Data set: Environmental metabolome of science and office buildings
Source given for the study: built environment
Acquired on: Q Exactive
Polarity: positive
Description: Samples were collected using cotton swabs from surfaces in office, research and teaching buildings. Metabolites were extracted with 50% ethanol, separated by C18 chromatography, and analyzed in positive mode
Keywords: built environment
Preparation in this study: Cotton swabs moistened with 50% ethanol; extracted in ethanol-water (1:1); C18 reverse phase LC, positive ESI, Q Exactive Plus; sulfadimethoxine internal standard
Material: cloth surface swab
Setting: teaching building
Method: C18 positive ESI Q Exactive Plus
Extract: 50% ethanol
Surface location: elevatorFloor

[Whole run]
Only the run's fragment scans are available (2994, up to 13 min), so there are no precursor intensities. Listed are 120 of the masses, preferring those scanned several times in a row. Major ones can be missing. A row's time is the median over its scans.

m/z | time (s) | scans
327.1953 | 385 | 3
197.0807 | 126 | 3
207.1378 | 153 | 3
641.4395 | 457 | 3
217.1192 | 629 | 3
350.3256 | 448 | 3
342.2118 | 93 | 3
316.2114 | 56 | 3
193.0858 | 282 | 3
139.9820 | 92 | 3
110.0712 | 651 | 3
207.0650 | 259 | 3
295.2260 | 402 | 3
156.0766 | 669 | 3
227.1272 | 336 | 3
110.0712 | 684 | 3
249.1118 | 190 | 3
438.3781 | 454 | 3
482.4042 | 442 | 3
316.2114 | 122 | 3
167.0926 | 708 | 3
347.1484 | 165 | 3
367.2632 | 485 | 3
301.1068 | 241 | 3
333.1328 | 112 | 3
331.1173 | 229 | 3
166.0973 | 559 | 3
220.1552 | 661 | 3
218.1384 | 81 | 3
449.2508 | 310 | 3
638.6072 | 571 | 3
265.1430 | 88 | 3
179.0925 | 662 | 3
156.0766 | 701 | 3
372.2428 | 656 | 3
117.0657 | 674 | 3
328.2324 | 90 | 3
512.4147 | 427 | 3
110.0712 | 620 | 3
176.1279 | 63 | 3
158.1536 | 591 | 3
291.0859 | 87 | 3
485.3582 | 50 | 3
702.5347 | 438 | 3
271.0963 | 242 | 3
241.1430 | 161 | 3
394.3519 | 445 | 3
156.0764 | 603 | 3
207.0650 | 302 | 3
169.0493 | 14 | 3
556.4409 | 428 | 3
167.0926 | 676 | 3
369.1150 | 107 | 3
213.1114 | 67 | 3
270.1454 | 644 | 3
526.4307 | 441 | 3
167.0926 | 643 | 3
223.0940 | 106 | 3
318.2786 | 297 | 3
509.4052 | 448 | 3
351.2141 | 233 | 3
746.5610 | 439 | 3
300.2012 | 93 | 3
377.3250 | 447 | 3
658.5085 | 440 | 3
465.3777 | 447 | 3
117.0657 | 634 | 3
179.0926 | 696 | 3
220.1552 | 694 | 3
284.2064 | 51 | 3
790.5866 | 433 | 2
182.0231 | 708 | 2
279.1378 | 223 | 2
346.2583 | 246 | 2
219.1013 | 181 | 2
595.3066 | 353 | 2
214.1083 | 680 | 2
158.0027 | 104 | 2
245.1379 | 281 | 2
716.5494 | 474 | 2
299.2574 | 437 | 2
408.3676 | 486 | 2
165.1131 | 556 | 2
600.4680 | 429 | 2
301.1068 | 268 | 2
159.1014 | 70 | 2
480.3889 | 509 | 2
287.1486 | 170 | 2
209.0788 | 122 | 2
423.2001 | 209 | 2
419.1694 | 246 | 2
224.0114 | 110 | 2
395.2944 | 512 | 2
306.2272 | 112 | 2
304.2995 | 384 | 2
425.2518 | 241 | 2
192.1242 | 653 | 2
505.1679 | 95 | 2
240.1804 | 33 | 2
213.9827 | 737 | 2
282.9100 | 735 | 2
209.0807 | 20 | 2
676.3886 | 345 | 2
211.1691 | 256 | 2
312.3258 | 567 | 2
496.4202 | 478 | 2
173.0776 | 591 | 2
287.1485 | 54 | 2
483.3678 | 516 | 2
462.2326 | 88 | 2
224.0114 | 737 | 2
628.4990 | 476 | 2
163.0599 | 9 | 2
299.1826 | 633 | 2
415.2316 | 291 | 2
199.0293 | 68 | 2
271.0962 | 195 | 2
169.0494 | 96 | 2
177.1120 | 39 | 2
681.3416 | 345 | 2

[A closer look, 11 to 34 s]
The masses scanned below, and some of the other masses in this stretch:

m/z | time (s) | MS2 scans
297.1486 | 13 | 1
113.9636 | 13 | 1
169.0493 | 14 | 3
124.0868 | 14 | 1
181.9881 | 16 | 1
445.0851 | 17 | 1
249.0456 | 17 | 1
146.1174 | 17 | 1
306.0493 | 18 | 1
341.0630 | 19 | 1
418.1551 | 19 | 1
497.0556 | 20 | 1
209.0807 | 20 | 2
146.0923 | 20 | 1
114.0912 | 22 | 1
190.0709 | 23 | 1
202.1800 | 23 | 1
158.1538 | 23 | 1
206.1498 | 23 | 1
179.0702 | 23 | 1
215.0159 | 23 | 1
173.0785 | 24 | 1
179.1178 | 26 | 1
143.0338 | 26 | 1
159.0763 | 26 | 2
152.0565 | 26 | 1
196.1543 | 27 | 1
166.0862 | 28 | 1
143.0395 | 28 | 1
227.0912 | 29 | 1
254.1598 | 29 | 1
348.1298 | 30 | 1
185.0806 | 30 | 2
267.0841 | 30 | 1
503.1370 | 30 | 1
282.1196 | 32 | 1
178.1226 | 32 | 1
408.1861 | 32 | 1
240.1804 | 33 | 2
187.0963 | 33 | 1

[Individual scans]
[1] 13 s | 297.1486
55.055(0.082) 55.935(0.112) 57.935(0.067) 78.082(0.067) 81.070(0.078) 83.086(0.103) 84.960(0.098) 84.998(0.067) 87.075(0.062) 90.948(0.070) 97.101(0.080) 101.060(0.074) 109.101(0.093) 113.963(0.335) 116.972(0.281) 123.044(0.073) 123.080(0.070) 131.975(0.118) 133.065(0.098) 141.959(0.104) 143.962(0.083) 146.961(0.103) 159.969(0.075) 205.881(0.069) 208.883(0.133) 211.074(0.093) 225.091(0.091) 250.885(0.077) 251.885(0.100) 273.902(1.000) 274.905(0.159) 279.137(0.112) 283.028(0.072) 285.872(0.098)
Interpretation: Best ion formula, uncertain: C19H21O3+. A better scan would help confirm this. Much of the strong signal is not assigned to this ion.

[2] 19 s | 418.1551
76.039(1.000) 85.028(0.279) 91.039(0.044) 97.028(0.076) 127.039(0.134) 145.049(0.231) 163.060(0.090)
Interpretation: Candidate ion formulas, none certain: C14H28NO13+ 0.89. Under C14H28NO13+: fragments: 163.060 C6H11O5+, 145.049 C6H9O4+, 127.039 C6H7O3+, 97.028 C5H5O2+, 91.039 C3H7O3+, 85.028 C4H5O2+. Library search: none.

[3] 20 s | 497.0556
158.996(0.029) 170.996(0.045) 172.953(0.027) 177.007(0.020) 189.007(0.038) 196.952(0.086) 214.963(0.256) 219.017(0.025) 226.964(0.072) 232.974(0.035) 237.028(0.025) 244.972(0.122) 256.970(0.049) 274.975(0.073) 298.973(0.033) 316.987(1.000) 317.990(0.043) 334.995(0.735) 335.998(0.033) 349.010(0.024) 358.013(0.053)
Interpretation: Likely inorganic or metal-containing ion. Estimated probability 0.80.

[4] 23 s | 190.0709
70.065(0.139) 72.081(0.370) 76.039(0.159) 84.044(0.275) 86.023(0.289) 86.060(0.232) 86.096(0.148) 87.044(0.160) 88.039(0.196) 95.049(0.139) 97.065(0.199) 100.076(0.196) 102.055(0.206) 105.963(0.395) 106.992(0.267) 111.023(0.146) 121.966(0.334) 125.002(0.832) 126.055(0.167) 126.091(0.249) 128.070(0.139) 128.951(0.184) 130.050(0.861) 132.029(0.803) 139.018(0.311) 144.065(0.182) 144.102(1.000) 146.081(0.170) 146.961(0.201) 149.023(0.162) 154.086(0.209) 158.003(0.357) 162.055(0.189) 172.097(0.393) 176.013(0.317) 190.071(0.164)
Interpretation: C7H12NO5+; most likely C7H11NO5 as [M+H]+. No structure assigned.

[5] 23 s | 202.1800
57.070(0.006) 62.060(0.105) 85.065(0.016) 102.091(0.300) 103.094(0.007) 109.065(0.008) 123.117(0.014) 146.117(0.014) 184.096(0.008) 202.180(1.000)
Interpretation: Likely 4-Hydroxy-1-(2-hydroxyethyl)-2,2,6,6-tetramethylpiperidine, CC1(C)CC(O)CC(C)(C)N1CCO (C11H23NO2, [M+H]+). Estimated probability 0.78. Class: Piperidines.
Chance of each structure for C11H23NO2 [M+H]+:
- 4-Hydroxy-1-(2-hydroxyethyl)-2,2,6,6-tetramethylpiperidine, CC1(C)CC(O)CC(C)(C)N1CCO 0.78
- 1-(2-hydroxyethyl)-2,2,5,6-tetramethylpiperidin-4-ol, CC1C(O)CC(C)(C)N(CCO)C1C 0.04
- 1-(2-hydroxyethyl)-2,2,5,5-tetramethylpiperidin-4-ol, CC1(C)CN(CCO)C(C)(C)CC1O 0.04
- other 0.14
Fragment ions:
- 202.180 = C11H24NO2+ (precursor)
- 146.117 = C7H16NO2+ (loss of C4H8)
- 123.117 = C9H15+
- 102.091 = C5H12NO+
- 85.065 = C5H9O+
- 62.060 = C2H8NO+

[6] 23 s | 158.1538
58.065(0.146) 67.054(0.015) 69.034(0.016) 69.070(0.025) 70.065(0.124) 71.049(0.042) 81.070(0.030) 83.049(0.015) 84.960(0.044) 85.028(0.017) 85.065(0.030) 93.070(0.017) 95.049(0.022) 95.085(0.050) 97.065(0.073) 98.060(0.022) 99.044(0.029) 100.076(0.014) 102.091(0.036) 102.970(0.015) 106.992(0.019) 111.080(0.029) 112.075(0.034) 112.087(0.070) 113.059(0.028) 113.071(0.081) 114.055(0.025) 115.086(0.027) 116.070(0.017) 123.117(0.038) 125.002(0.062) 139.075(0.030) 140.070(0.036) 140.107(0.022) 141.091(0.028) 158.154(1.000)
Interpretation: Best ion formula, uncertain: C9H20NO+.

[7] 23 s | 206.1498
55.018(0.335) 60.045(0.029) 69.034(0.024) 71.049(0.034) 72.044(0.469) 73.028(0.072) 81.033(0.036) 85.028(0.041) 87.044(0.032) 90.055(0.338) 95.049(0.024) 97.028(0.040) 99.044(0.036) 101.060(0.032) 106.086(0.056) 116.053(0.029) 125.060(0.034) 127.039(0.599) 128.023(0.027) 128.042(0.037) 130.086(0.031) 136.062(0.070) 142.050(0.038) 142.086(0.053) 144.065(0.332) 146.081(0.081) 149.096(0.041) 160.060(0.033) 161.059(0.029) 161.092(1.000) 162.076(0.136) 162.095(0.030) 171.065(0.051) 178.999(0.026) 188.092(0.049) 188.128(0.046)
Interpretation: Best ion formula, uncertain: C8H20N3O3+. Estimated probability 0.80.
Fragment ions:
- 161.092 = C6H13N2O3+ (loss of C2H7N)
- 146.081 = C6H12NO3+ (loss of C2H8N2)
- 142.086 = C7H12NO2+
- 106.086 = C4H12NO2+
- 90.055 = C3H8NO2+
- 85.028 = C4H5O2+
- 73.028 = C3H5O2+
- 72.044 = C3H6NO+
- 55.018 = C3H3O+

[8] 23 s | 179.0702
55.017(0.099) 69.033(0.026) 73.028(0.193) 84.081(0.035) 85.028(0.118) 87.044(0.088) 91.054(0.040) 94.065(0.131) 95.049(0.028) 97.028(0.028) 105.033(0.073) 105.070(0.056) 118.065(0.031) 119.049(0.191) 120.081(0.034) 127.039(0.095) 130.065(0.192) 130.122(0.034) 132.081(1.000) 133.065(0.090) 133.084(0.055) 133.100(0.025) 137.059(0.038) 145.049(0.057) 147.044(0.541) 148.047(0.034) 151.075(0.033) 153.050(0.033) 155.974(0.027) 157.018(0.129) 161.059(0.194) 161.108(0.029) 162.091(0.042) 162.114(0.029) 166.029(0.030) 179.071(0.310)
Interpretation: C10H11O3+; most likely C10H10O3 as [M+H]+. No structure assigned.

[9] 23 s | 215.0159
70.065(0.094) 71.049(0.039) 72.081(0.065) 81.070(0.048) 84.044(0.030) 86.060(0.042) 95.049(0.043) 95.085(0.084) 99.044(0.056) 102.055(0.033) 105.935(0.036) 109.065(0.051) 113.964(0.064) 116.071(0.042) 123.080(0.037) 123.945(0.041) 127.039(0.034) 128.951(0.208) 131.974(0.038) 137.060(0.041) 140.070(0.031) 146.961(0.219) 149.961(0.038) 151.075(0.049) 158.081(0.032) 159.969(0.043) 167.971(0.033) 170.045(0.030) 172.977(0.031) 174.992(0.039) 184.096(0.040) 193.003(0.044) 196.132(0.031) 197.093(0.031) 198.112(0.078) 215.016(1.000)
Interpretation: Formula: undetermined. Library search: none.

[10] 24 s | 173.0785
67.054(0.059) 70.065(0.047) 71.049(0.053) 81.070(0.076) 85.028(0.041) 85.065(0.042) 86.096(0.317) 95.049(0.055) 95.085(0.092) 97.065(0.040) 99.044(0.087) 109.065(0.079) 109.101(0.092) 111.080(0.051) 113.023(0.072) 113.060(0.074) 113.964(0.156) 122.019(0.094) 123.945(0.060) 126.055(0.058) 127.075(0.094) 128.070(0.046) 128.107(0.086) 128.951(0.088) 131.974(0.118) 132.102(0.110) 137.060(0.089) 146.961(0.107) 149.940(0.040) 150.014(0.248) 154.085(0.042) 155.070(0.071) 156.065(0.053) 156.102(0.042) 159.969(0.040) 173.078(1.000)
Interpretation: Low-mass fragments fit 128.070 C6H10NO2+, 126.055 C6H8NO2+, 113.023 C5H5O3+, 99.044 C5H7O2+, 70.065 C4H8N+. Formula: undetermined. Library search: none.

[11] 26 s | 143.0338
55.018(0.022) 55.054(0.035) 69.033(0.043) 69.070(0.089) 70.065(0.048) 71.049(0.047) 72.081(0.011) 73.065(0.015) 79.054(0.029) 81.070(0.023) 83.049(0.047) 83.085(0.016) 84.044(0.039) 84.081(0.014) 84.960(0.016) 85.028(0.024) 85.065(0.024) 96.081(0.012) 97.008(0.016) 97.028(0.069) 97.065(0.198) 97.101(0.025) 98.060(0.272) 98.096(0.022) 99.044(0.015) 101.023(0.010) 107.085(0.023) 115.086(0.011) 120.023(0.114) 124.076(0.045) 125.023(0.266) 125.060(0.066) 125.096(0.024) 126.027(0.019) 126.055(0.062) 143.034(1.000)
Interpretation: Precursor loses H2O to 125.023, CH2O2 to 97.028, C2H2O3 to 69.033. Low-mass fragments fit 125.023 C6H5O3+, 99.044 C5H7O2+, 97.028 C5H5O2+, 85.028 C4H5O2+, 83.049 C5H7O+, 71.049 C4H7O+, 69.033 C4H5O+, 55.054 C4H7+, 55.018 C3H3O+. Formula: undetermined. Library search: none.

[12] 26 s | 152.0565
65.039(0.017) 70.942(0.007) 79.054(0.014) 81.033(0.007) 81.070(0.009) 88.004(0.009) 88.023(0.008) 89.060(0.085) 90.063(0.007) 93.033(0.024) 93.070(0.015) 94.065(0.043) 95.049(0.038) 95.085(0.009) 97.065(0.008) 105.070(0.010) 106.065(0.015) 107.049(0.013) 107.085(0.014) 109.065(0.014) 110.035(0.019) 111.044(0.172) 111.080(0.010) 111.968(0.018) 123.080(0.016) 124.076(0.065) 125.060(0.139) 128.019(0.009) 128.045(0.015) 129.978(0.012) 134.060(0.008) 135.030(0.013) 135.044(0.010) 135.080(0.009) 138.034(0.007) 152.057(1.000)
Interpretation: Best ion formula, uncertain: C5H6N5O+.

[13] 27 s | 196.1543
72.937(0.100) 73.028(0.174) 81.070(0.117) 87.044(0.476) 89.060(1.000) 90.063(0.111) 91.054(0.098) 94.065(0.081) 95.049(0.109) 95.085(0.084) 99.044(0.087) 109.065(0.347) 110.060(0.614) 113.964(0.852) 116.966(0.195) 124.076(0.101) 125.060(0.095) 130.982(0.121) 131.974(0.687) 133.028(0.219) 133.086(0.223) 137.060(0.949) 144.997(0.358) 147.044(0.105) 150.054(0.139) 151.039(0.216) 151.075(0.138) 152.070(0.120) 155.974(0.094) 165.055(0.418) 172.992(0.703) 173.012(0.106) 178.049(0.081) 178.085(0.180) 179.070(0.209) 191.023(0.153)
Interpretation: C8H22NO4+; most likely C8H18O4 as [M+NH4]+. No structure assigned. Much of the strong signal is not assigned to this ion.

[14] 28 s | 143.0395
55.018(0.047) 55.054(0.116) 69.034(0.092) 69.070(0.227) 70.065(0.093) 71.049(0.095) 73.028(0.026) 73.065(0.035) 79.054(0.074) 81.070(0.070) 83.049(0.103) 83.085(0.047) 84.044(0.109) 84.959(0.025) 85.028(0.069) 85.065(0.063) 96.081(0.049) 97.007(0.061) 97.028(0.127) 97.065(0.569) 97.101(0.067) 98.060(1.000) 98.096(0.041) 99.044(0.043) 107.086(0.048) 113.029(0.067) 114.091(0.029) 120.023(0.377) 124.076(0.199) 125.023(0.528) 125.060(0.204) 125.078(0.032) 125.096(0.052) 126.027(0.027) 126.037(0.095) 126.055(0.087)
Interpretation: Low-mass fragments fit 98.060 C5H8NO+, 97.065 C6H9O+, 84.044 C4H6NO+, 83.049 C5H7O+, 81.070 C6H9+, 79.054 C6H7+, 71.049 C4H7O+, 70.065 C4H8N+, 69.070 C5H9+, 69.034 C4H5O+. Formula: undetermined. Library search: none.

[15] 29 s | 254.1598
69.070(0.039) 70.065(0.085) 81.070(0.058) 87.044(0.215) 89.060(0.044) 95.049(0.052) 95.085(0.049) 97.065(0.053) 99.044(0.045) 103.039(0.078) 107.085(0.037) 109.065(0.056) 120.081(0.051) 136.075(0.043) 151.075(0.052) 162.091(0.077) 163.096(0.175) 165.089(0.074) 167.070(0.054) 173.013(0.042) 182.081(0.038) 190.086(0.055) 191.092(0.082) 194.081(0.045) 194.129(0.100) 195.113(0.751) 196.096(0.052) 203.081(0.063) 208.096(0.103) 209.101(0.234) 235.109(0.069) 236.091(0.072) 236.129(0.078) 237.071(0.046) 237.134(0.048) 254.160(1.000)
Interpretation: Best ion formula, uncertain: C10H24NO6+. A better scan would help confirm this.

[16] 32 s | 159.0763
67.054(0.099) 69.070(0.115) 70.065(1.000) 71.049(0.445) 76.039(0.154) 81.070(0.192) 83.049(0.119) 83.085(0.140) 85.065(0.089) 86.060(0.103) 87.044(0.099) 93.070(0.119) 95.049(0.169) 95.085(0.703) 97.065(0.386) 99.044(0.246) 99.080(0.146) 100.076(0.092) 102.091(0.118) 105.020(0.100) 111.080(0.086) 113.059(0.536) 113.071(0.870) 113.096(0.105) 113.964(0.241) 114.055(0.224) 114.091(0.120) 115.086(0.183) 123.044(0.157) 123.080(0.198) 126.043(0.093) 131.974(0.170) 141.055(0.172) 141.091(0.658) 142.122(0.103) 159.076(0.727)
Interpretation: C6H11N2O3+; most likely C6H10N2O3 as [M+H]+. No structure assigned.

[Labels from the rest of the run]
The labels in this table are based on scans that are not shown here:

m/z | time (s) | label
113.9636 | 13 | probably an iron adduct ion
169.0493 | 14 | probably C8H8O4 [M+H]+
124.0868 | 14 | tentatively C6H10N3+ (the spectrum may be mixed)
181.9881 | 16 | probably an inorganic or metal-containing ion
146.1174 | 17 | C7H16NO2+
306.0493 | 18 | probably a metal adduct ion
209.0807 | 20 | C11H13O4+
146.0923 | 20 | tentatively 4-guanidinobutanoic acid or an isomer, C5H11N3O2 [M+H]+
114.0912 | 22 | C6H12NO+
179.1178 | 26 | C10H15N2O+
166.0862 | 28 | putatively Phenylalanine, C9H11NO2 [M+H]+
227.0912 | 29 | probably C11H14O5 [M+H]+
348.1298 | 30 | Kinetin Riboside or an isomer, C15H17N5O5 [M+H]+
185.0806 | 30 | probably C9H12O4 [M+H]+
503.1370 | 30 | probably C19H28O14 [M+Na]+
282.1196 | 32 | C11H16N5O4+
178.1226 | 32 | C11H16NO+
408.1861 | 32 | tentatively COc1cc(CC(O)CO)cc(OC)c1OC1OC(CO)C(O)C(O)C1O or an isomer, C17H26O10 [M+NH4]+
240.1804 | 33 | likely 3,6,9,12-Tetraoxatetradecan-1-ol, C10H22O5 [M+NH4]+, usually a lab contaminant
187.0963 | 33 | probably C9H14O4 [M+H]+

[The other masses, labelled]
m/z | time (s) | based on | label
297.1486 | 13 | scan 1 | tentatively C19H21O3+ (the spectrum may be mixed)
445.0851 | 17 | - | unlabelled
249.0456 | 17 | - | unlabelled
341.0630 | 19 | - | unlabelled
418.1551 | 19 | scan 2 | unlabelled
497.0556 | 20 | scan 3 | probably an inorganic or metal-containing ion
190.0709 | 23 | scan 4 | probably C7H11NO5 [M+H]+
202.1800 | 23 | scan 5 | likely 4-Hydroxy-1-(2-hydroxyethyl)-2,2,6,6-tetramethylpiperidine, C11H23NO2 [M+H]+, usually a lab contaminant
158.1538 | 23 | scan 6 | tentatively C9H20NO+
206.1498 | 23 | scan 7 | tentatively C8H20N3O3+
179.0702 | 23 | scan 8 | probably C10H10O3 [M+H]+
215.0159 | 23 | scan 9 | unlabelled
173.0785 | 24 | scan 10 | unlabelled
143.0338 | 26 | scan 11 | unlabelled
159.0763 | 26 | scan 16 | probably C6H10N2O3 [M+H]+
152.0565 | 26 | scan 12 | tentatively C5H6N5O+
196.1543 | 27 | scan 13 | probably C8H18O4 [M+NH4]+ (the spectrum may be mixed)
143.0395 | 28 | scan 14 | unlabelled
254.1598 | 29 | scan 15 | tentatively C10H24NO6+
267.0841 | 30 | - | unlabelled